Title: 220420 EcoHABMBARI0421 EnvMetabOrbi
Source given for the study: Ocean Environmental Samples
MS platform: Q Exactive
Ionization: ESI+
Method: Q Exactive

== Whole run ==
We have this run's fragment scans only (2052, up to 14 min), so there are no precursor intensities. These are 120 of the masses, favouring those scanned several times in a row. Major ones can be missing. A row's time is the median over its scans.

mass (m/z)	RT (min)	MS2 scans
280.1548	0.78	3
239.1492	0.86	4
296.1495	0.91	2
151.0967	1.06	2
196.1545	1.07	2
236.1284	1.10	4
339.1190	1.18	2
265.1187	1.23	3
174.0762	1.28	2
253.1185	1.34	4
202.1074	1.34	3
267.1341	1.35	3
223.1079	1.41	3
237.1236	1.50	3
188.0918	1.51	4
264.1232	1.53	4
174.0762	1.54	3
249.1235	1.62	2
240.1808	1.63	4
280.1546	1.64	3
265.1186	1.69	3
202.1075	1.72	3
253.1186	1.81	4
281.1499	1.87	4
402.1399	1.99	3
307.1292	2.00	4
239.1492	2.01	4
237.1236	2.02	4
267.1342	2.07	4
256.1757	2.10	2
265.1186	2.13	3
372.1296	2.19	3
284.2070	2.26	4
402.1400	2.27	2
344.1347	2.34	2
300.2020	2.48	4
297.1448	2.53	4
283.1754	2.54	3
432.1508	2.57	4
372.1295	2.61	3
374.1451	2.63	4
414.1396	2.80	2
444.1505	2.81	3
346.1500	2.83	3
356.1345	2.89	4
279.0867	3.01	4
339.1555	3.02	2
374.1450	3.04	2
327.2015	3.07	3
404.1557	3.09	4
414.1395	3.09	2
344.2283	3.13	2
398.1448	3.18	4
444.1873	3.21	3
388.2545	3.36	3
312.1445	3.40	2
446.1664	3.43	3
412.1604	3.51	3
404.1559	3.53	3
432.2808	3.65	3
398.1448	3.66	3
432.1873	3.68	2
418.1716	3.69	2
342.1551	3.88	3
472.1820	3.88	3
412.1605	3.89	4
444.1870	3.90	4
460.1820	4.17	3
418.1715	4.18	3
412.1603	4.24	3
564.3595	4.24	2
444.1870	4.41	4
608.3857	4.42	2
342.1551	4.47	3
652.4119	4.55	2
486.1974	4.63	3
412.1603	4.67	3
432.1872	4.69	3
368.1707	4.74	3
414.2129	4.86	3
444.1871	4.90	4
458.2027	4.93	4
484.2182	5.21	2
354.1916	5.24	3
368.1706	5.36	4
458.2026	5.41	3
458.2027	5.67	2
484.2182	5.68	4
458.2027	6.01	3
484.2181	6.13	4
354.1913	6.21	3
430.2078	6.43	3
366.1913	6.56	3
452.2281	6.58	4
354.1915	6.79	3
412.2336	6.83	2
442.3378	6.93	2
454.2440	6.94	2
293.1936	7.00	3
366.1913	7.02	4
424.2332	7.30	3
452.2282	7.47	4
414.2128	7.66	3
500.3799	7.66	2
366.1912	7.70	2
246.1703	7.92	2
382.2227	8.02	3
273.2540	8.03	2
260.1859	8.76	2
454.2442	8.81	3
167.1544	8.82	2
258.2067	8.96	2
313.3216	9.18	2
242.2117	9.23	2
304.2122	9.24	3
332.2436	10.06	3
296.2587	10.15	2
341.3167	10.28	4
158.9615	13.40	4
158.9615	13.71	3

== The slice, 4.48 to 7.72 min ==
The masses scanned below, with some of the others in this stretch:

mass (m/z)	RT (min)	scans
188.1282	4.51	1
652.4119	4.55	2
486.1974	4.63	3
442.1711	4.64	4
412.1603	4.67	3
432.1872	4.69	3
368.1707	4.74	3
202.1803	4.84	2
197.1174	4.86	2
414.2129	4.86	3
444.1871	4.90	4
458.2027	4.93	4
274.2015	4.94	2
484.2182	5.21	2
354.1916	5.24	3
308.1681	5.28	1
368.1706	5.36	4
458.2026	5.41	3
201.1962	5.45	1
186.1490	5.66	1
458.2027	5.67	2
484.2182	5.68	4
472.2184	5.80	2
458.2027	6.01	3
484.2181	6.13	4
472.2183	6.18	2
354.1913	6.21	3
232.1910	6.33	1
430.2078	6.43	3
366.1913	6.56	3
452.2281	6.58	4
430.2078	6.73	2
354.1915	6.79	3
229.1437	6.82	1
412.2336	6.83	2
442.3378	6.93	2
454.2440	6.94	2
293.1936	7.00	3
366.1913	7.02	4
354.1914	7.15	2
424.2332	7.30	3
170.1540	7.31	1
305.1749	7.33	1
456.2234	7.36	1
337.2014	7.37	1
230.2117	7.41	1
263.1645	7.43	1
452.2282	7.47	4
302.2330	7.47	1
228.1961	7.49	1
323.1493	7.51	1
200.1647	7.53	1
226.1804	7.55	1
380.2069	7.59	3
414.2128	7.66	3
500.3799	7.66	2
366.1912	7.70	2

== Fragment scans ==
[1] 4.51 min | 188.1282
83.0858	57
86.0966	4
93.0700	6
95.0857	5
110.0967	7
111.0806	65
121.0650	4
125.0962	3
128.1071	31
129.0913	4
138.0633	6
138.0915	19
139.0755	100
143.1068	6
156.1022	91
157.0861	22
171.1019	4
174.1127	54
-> Ion C9H18NO3+, likely [M+H]+ of C9H17NO3; structure open. (p = 0.93).
Fragment ions: 83.0858 C6H11+; 86.0966 C5H12N+; 93.0700 C7H9+; 95.0857 C7H11+; 110.0967 C7H12N+; 111.0806 C7H11O+; 121.0650 C8H9O+; 128.1071 C7H14NO+; 138.0915 C8H12NO+; 139.0755 C8H11O2+; 143.1068 C8H15O2+; 156.1022 C8H14NO2+; 157.0861 C8H13O3+; 171.1019 C9H15O3+; 174.1127 C8H16NO3+
Chance of each structure for C9H17NO3 [M+H]+: 0.35 methyl 8-amino-8-oxooctanoate, COC(=O)CCCCCCC(N)=O; 0.04 9-amino-9-oxononanoic acid, NC(=O)CCCCCCCC(=O)O; 0.61 none of these

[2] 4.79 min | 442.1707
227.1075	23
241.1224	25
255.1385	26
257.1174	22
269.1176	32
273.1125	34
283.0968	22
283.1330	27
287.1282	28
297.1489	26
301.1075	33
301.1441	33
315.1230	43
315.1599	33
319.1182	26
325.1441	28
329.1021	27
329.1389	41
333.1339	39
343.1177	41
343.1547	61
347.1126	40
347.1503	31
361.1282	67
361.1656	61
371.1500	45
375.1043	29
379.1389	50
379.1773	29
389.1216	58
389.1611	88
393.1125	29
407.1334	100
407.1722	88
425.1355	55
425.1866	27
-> Ion C20H28NO10+, likely [M+NH4]+ of C20H24O10; structure open. (p = 0.95).
Fragment ions: 227.1075 C15H15O2+; 241.1224 C16H17O2+; 255.1385 C17H19O2+; 257.1174 C16H17O3+; 269.1176 C17H17O3+; 273.1125 C16H17O4+; 283.0968 C17H15O4+; 283.1330 C18H19O3+; 287.1282 C17H19O4+; 297.1489 C19H21O3+; 301.1075 C17H17O5+; 301.1441 C18H21O4+; 315.1230 C18H19O5+; 315.1599 C19H23O4+; 319.1182 C17H19O6+; 329.1021 C18H17O6+; 329.1389 C19H21O5+; 333.1339 C18H21O6+; 343.1177 C19H19O6+; 347.1126 C18H19O7+; 347.1503 C19H23O6+; 361.1282 C19H21O7+; 379.1389 C19H23O8+; 407.1334 C20H23O9+

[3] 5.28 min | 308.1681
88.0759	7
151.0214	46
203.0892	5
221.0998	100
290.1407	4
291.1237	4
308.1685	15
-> Ion formula C17H26NO2S+; adduct and structure open. (p = 0.97).
Fragment ions: 88.0759 C4H10NO+; 151.0214 C8H7OS+; 203.0892 C13H15S+; 221.0998 C13H17OS+; 308.1685 C17H26NO2S+ precursor

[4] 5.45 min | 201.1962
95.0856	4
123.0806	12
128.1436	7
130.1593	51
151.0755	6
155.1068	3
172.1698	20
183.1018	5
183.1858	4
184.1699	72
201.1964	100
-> Ion C11H25N2O+, likely [M+H]+ of C11H24N2O; structure open. (p = 0.99).
Fragment ions: 95.0856 C7H11+; 128.1436 C8H18N+; 130.1593 C8H20N+; 172.1698 C10H22NO+; 183.1858 C11H23N2+; 184.1699 C11H22NO+; 201.1964 C11H25N2O+ precursor
Chance of each structure for C11H24N2O [M+H]+: 0.46 3-amino-N-octylpropanamide, CCCCCCCCNC(=O)CCN; 0.54 none of these

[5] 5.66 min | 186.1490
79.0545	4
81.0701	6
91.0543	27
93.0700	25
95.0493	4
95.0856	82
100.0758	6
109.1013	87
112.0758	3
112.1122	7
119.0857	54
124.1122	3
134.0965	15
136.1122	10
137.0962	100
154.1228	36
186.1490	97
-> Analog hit: gabapentin | NCC1(CC(=O)O)CCCCC1 | [M+H]+ | delta +14.0157 | +CH2. Ion C10H20NO2+, neutral C10H19NO2. The link is tentative.
Fragment ions: 79.0545 C6H7+; 81.0701 C6H9+; 91.0543 C7H7+; 93.0700 C7H9+; 95.0856 C7H11+; 109.1013 C8H13+; 112.1122 C7H14N+; 119.0857 C9H11+; 124.1122 C8H14N+; 136.1122 C9H14N+; 137.0962 C9H13O+; 154.1228 C9H16NO+; 186.1490 C10H20NO2+ precursor

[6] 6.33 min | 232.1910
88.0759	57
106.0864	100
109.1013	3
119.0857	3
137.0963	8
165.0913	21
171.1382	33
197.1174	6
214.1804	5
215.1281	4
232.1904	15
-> Ion formula C12H26NO3+; adduct and structure open. (p = 1.00). Class: Fatty Acyls.
Fragment ions: 88.0759 C4H10NO+; 106.0864 C4H12NO2+; 137.0963 C9H13O+; 171.1382 C10H19O2+; 214.1804 C12H24NO2+; 232.1904 C12H26NO3+ precursor

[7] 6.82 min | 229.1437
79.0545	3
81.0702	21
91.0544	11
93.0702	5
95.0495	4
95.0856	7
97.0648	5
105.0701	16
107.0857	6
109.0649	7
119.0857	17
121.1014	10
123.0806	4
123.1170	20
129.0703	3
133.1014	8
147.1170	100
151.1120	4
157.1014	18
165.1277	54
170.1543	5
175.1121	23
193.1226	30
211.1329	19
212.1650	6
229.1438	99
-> C12H20O4, [M+H]+: FA 12:2;O2 or an isomer (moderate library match).
Fragment ions: 79.0545 C6H7+; 81.0702 C6H9+; 91.0544 C7H7+; 93.0702 C7H9+; 95.0495 C6H7O+; 95.0856 C7H11+; 97.0648 C6H9O+; 105.0701 C8H9+; 107.0857 C8H11+; 109.0649 C7H9O+; 119.0857 C9H11+; 121.1014 C9H13+; 123.0806 C8H11O+; 123.1170 C9H15+; 129.0703 C10H9+; 133.1014 C10H13+; 147.1170 C11H15+; 157.1014 C12H13+; 165.1277 C11H17O+; 175.1121 C12H15O+; 193.1226 C12H17O2+; 229.1438 C12H21O4+ precursor

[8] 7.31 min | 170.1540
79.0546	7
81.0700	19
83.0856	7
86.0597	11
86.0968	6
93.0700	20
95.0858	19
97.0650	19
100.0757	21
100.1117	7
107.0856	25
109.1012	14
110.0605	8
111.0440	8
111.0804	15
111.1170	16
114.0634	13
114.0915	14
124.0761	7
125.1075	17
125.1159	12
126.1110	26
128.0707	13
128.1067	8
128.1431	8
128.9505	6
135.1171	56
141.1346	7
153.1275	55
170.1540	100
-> Ion formula C10H20NO+; adduct and structure open. (p = 1.00).
Fragment ions: 79.0546 C6H7+; 81.0700 C6H9+; 83.0856 C6H11+; 86.0597 C4H8NO+; 86.0968 C5H12N+; 93.0700 C7H9+; 95.0858 C7H11+; 97.0650 C6H9O+; 100.0757 C5H10NO+; 100.1117 C6H14N+; 107.0856 C8H11+; 109.1012 C8H13+; 111.0804 C7H11O+; 111.1170 C8H15+; 114.0915 C6H12NO+; 128.1067 C7H14NO+; 128.1431 C8H18N+; 135.1171 C10H15+; 153.1275 C10H17O+; 170.1540 C10H20NO+ precursor

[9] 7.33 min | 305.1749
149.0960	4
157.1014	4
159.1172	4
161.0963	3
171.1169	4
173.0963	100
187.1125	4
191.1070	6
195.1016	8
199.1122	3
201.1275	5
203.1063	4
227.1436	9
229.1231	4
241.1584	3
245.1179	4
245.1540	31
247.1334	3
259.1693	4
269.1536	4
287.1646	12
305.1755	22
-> Ion formula C18H25O4+; adduct and structure open. (p = 1.00).
Fragment ions: 149.0960 C10H13O+; 159.1172 C12H15+; 173.0963 C12H13O+; 187.1125 C13H15O+; 191.1070 C12H15O2+; 195.1016 C11H15O3+; 201.1275 C14H17O+; 227.1436 C16H19O+; 229.1231 C15H17O2+; 245.1540 C16H21O2+; 259.1693 C17H23O2+; 287.1646 C18H23O3+; 305.1755 C18H25O4+ precursor

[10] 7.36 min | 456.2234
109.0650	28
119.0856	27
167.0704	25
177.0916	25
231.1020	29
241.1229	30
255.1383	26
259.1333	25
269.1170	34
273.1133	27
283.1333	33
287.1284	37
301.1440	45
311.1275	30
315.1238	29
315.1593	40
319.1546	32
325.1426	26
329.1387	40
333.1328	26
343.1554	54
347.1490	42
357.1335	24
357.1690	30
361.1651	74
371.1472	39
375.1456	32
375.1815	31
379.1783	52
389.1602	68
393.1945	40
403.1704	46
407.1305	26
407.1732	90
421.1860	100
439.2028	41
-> Ion C22H34NO9+, likely [M+NH4]+ of C22H30O9; structure open. (p = 0.98).
Fragment ions: 109.0650 C7H9O+; 119.0856 C9H11+; 167.0704 C9H11O3+; 177.0916 C11H13O2+; 231.1020 C14H15O3+; 241.1229 C16H17O2+; 259.1333 C16H19O3+; 311.1275 C19H19O4+; 315.1593 C19H23O4+; 319.1546 C18H23O5+; 329.1387 C19H21O5+; 343.1554 C20H23O5+; 347.1490 C19H23O6+; 357.1335 C20H21O6+; 361.1651 C20H25O6+; 375.1815 C21H27O6+; 389.1602 C21H25O7+; 421.1860 C22H29O8+

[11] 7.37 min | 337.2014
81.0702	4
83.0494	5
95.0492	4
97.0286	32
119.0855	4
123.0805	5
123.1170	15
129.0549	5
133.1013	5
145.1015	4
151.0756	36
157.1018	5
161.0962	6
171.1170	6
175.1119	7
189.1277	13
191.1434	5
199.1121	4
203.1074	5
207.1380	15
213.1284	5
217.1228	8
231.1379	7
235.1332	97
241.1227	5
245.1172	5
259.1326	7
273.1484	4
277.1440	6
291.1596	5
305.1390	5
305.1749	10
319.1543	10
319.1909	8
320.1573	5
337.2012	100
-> Ion formula C19H29O5+; adduct and structure open. (p = 1.00).
Fragment ions: 81.0702 C6H9+; 83.0494 C5H7O+; 95.0492 C6H7O+; 97.0286 C5H5O2+; 119.0855 C9H11+; 123.0805 C8H11O+; 123.1170 C9H15+; 129.0549 C6H9O3+; 133.1013 C10H13+; 145.1015 C11H13+; 151.0756 C9H11O2+; 157.1018 C12H13+; 161.0962 C11H13O+; 171.1170 C13H15+; 175.1119 C12H15O+; 189.1277 C13H17O+; 191.1434 C13H19O+; 203.1074 C13H15O2+; 207.1380 C13H19O2+; 217.1228 C14H17O2+; 231.1379 C15H19O2+; 235.1332 C14H19O3+; 241.1227 C16H17O2+; 259.1326 C16H19O3+; 273.1484 C17H21O3+; 277.1440 C16H21O4+; 291.1596 C17H23O4+; 305.1749 C18H25O4+; 319.1909 C19H27O4+; 337.2012 C19H29O5+ precursor

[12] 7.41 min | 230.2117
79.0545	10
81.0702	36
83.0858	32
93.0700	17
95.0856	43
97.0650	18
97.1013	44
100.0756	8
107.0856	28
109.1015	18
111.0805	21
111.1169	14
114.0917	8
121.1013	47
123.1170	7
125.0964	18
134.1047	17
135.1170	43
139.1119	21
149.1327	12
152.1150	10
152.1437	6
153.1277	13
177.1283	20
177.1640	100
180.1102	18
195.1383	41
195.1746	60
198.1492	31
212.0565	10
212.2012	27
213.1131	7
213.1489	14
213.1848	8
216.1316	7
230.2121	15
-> Ion formula C13H28NO2+; adduct and structure open. (p = 0.99).
Fragment ions: 79.0545 C6H7+; 81.0702 C6H9+; 83.0858 C6H11+; 93.0700 C7H9+; 95.0856 C7H11+; 97.0650 C6H9O+; 97.1013 C7H13+; 100.0756 C5H10NO+; 107.0856 C8H11+; 109.1015 C8H13+; 111.0805 C7H11O+; 111.1169 C8H15+; 114.0917 C6H12NO+; 121.1013 C9H13+; 123.1170 C9H15+; 125.0964 C8H13O+; 135.1170 C10H15+; 149.1327 C11H17+; 152.1437 C10H18N+; 153.1277 C10H17O+; 177.1640 C13H21+; 195.1746 C13H23O+; 212.2012 C13H26NO+; 213.1848 C13H25O2+; 230.2121 C13H28NO2+ precursor

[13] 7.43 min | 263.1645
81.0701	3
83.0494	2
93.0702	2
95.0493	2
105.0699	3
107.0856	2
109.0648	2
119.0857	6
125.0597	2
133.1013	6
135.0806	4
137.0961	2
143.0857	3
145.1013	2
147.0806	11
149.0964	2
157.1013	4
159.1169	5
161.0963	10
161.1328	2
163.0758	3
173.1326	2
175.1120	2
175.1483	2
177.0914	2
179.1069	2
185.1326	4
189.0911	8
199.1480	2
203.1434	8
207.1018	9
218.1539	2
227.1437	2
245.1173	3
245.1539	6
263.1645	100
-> Level 3: related to the [M+H]+ ion of Terrecyclic Acid, C=C1C(=O)CC2C3CCC(C(=O)O)C12CC3(C)C, with +CH2 (+14.0157 Da). That gives C16H22O3 ([M+H]+). The scaffold is a hypothesis.
Fragment ions: 93.0702 C7H9+; 105.0699 C8H9+; 107.0856 C8H11+; 109.0648 C7H9O+; 119.0857 C9H11+; 133.1013 C10H13+; 137.0961 C9H13O+; 143.0857 C11H11+; 145.1013 C11H13+; 147.0806 C10H11O+; 157.1013 C12H13+; 159.1169 C12H15+; 161.0963 C11H13O+; 161.1328 C12H17+; 173.1326 C13H17+; 175.1120 C12H15O+; 175.1483 C13H19+; 177.0914 C11H13O2+; 179.1069 C11H15O2+; 185.1326 C14H17+; 189.0911 C12H13O2+; 199.1480 C15H19+; 203.1434 C14H19O+; 207.1018 C12H15O3+; 227.1437 C16H19O+; 245.1539 C16H21O2+; 263.1645 C16H23O3+ precursor

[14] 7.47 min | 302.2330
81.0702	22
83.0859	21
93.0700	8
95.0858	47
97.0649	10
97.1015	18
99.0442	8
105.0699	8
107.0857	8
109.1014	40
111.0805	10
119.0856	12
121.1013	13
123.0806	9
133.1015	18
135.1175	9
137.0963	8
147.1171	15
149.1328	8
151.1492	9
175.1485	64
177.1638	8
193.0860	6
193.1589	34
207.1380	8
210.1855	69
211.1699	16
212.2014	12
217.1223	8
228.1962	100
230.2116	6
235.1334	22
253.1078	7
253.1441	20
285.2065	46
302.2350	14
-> Ion formula C16H32NO4+; adduct and structure open. (p = 0.93).
Fragment ions: 81.0702 C6H9+; 83.0859 C6H11+; 93.0700 C7H9+; 95.0858 C7H11+; 97.0649 C6H9O+; 97.1015 C7H13+; 99.0442 C5H7O2+; 105.0699 C8H9+; 107.0857 C8H11+; 109.1014 C8H13+; 111.0805 C7H11O+; 119.0856 C9H11+; 121.1013 C9H13+; 123.0806 C8H11O+; 133.1015 C10H13+; 135.1175 C10H15+; 137.0963 C9H13O+; 147.1171 C11H15+; 149.1328 C11H17+; 151.1492 C11H19+; 175.1485 C13H19+; 177.1638 C13H21+; 193.1589 C13H21O+; 207.1380 C13H19O2+; 210.1855 C13H24NO+; 211.1699 C13H23O2+; 212.2014 C13H26NO+; 228.1962 C13H26NO2+; 230.2116 C13H28NO2+; 285.2065 C16H29O4+; 302.2350 C16H32NO4+ precursor

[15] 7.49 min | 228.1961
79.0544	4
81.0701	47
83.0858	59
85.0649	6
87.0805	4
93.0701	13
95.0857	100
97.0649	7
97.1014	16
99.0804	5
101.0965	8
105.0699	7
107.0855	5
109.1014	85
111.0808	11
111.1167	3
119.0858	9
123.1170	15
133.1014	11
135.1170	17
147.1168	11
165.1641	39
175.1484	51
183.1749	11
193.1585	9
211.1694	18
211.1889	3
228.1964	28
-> Ion formula C13H26NO2+; adduct and structure open. (p = 1.00).
Fragment ions: 81.0701 C6H9+; 83.0858 C6H11+; 85.0649 C5H9O+; 93.0701 C7H9+; 95.0857 C7H11+; 97.0649 C6H9O+; 97.1014 C7H13+; 99.0804 C6H11O+; 101.0965 C6H13O+; 105.0699 C8H9+; 107.0855 C8H11+; 109.1014 C8H13+; 111.0808 C7H11O+; 119.0858 C9H11+; 123.1170 C9H15+; 133.1014 C10H13+; 135.1170 C10H15+; 147.1168 C11H15+; 165.1641 C12H21+; 175.1484 C13H19+; 183.1749 C12H23O+; 193.1585 C13H21O+; 211.1694 C13H23O2+; 228.1964 C13H26NO2+ precursor

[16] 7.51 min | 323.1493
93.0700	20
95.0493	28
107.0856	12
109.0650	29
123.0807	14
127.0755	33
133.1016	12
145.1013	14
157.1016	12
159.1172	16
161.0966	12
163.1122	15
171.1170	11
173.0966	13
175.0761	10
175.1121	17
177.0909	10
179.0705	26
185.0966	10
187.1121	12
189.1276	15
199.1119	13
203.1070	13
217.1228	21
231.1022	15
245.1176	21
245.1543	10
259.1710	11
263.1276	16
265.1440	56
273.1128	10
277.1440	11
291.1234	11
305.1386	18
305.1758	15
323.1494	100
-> Ion C17H23O6+, likely [M+H]+ of C17H22O6; structure open. (p = 0.84).
Fragment ions: 93.0700 C7H9+; 95.0493 C6H7O+; 107.0856 C8H11+; 109.0650 C7H9O+; 123.0807 C8H11O+; 127.0755 C7H11O2+; 133.1016 C10H13+; 145.1013 C11H13+; 157.1016 C12H13+; 159.1172 C12H15+; 161.0966 C11H13O+; 163.1122 C11H15O+; 171.1170 C13H15+; 173.0966 C12H13O+; 175.0761 C11H11O2+; 175.1121 C12H15O+; 177.0909 C11H13O2+; 179.0705 C10H11O3+; 185.0966 C13H13O+; 187.1121 C13H15O+; 189.1276 C13H17O+; 199.1119 C14H15O+; 203.1070 C13H15O2+; 217.1228 C14H17O2+; 231.1022 C14H15O3+; 245.1176 C15H17O3+; 245.1543 C16H21O2+; 263.1276 C15H19O4+; 265.1440 C15H21O4+; 273.1128 C16H17O4+; 277.1440 C16H21O4+; 291.1234 C16H19O5+; 305.1386 C17H21O5+; 323.1494 C17H23O6+ precursor

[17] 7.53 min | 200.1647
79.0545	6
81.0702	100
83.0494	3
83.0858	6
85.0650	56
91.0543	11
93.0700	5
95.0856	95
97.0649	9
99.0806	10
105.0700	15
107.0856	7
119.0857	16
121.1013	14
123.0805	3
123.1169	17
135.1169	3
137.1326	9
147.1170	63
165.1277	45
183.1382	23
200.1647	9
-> Ion formula C11H22NO2+; adduct and structure open. (p = 0.96).
Fragment ions: 79.0545 C6H7+; 81.0702 C6H9+; 83.0858 C6H11+; 85.0650 C5H9O+; 91.0543 C7H7+; 93.0700 C7H9+; 95.0856 C7H11+; 97.0649 C6H9O+; 99.0806 C6H11O+; 105.0700 C8H9+; 107.0856 C8H11+; 119.0857 C9H11+; 121.1013 C9H13+; 123.1169 C9H15+; 137.1326 C10H17+; 147.1170 C11H15+; 165.1277 C11H17O+; 183.1382 C11H19O2+; 200.1647 C11H22NO2+ precursor

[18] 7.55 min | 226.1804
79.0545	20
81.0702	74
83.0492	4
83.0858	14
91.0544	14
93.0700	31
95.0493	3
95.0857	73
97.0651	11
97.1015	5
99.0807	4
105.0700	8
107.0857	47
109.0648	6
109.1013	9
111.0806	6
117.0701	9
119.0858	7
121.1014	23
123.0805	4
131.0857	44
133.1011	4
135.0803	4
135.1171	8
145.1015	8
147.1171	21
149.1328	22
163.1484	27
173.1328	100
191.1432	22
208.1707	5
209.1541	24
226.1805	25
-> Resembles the [M+H-H2O]+ spectrum of Brassylic acid (O=C(O)CCCCCCCCCCCC(=O)O, m/z 227.1642); the precursor differs by +HN -O. That gives C13H24NO2+. Most simply O replaced by NH (such as acid to amide), position undetermined. Treat the relationship as a lead only.
Fragment ions: 79.0545 C6H7+; 81.0702 C6H9+; 83.0492 C5H7O+; 83.0858 C6H11+; 91.0544 C7H7+; 93.0700 C7H9+; 95.0857 C7H11+; 97.0651 C6H9O+; 97.1015 C7H13+; 99.0807 C6H11O+; 105.0700 C8H9+; 107.0857 C8H11+; 109.1013 C8H13+; 111.0806 C7H11O+; 117.0701 C9H9+; 119.0858 C9H11+; 121.1014 C9H13+; 131.0857 C10H11+; 135.1171 C10H15+; 145.1015 C11H13+; 147.1171 C11H15+; 149.1328 C11H17+; 163.1484 C12H19+; 173.1328 C13H17+; 191.1432 C13H19O+; 208.1707 C13H22NO+; 209.1541 C13H21O2+; 226.1805 C13H24NO2+ precursor

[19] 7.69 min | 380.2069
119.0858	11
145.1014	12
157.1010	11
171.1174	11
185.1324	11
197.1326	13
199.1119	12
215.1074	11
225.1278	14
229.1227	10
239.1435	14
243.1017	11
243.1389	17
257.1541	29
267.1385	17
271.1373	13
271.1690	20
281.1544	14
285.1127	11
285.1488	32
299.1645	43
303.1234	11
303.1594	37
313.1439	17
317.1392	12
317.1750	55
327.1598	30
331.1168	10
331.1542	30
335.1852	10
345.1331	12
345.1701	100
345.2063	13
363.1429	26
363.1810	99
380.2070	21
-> Ion C20H30NO6+, likely [M+NH4]+ of C20H26O6; structure open. (p = 0.96).
Fragment ions: 119.0858 C9H11+; 145.1014 C11H13+; 157.1010 C12H13+; 171.1174 C13H15+; 185.1324 C14H17+; 197.1326 C15H17+; 199.1119 C14H15O+; 215.1074 C14H15O2+; 229.1227 C15H17O2+; 239.1435 C17H19O+; 243.1389 C16H19O2+; 257.1541 C17H21O2+; 267.1385 C18H19O2+; 271.1690 C18H23O2+; 281.1544 C19H21O2+; 285.1127 C17H17O4+; 285.1488 C18H21O3+; 299.1645 C19H23O3+; 303.1234 C17H19O5+; 303.1594 C18H23O4+; 313.1439 C19H21O4+; 317.1392 C18H21O5+; 317.1750 C19H25O4+; 327.1598 C20H23O4+; 331.1542 C19H23O5+; 335.1852 C19H27O5+; 345.1701 C20H25O5+; 363.1810 C20H27O6+; 380.2070 C20H30NO6+ precursor

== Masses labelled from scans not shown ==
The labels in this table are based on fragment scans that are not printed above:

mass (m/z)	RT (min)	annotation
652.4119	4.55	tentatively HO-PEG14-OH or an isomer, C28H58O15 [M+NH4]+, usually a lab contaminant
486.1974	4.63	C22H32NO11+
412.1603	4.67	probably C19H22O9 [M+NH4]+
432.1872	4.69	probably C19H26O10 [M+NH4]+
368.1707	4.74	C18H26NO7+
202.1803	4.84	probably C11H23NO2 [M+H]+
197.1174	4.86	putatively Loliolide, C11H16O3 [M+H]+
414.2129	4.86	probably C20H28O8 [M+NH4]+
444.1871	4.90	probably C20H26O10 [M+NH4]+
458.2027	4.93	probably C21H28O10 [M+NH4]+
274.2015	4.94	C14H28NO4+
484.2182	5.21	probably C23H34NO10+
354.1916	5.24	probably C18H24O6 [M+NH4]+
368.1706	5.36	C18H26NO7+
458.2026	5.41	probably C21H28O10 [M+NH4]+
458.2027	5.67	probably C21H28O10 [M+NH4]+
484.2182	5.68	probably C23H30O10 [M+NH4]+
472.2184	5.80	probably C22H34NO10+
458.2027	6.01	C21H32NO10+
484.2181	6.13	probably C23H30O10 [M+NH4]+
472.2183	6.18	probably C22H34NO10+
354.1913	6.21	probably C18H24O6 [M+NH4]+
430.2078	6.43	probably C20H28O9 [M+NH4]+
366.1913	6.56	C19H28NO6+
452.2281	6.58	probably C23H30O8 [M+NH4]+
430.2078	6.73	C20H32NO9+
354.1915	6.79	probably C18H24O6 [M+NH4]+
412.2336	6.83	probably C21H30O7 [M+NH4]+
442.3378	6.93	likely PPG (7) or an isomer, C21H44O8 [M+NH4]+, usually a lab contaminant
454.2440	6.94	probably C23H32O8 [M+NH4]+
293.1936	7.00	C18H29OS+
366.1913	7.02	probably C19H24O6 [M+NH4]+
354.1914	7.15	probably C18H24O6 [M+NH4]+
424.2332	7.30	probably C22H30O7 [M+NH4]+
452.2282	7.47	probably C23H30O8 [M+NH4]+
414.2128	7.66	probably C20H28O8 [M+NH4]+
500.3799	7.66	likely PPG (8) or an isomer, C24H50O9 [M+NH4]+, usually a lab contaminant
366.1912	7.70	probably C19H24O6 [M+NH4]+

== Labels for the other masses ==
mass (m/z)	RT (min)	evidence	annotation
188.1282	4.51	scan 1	probably C9H17NO3 [M+H]+
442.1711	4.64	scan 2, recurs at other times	probably C20H24O10 [M+NH4]+ (perhaps background, or a peak's tail)
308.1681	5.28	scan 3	C17H26NO2S+
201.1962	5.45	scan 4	probably C11H24N2O [M+H]+
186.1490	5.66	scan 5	probably C10H19NO2 [M+H]+
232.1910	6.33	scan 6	C12H26NO3+
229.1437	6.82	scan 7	tentatively FA 12:2;O2 or an isomer, C12H20O4 [M+H]+
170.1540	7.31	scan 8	C10H20NO+
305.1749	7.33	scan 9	C18H25O4+
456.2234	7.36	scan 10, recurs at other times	probably C22H30O9 [M+NH4]+ (perhaps background, or a peak's tail)
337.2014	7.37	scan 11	C19H29O5+
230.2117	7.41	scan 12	C13H28NO2+
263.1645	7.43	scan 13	probably C16H22O3 [M+H]+
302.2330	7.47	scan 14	C16H32NO4+
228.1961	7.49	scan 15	C13H26NO2+
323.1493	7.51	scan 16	probably C17H22O6 [M+H]+
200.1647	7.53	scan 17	C11H22NO2+
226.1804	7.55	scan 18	C13H24NO2+
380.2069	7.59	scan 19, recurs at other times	probably C20H26O6 [M+NH4]+ (perhaps background, or a peak's tail)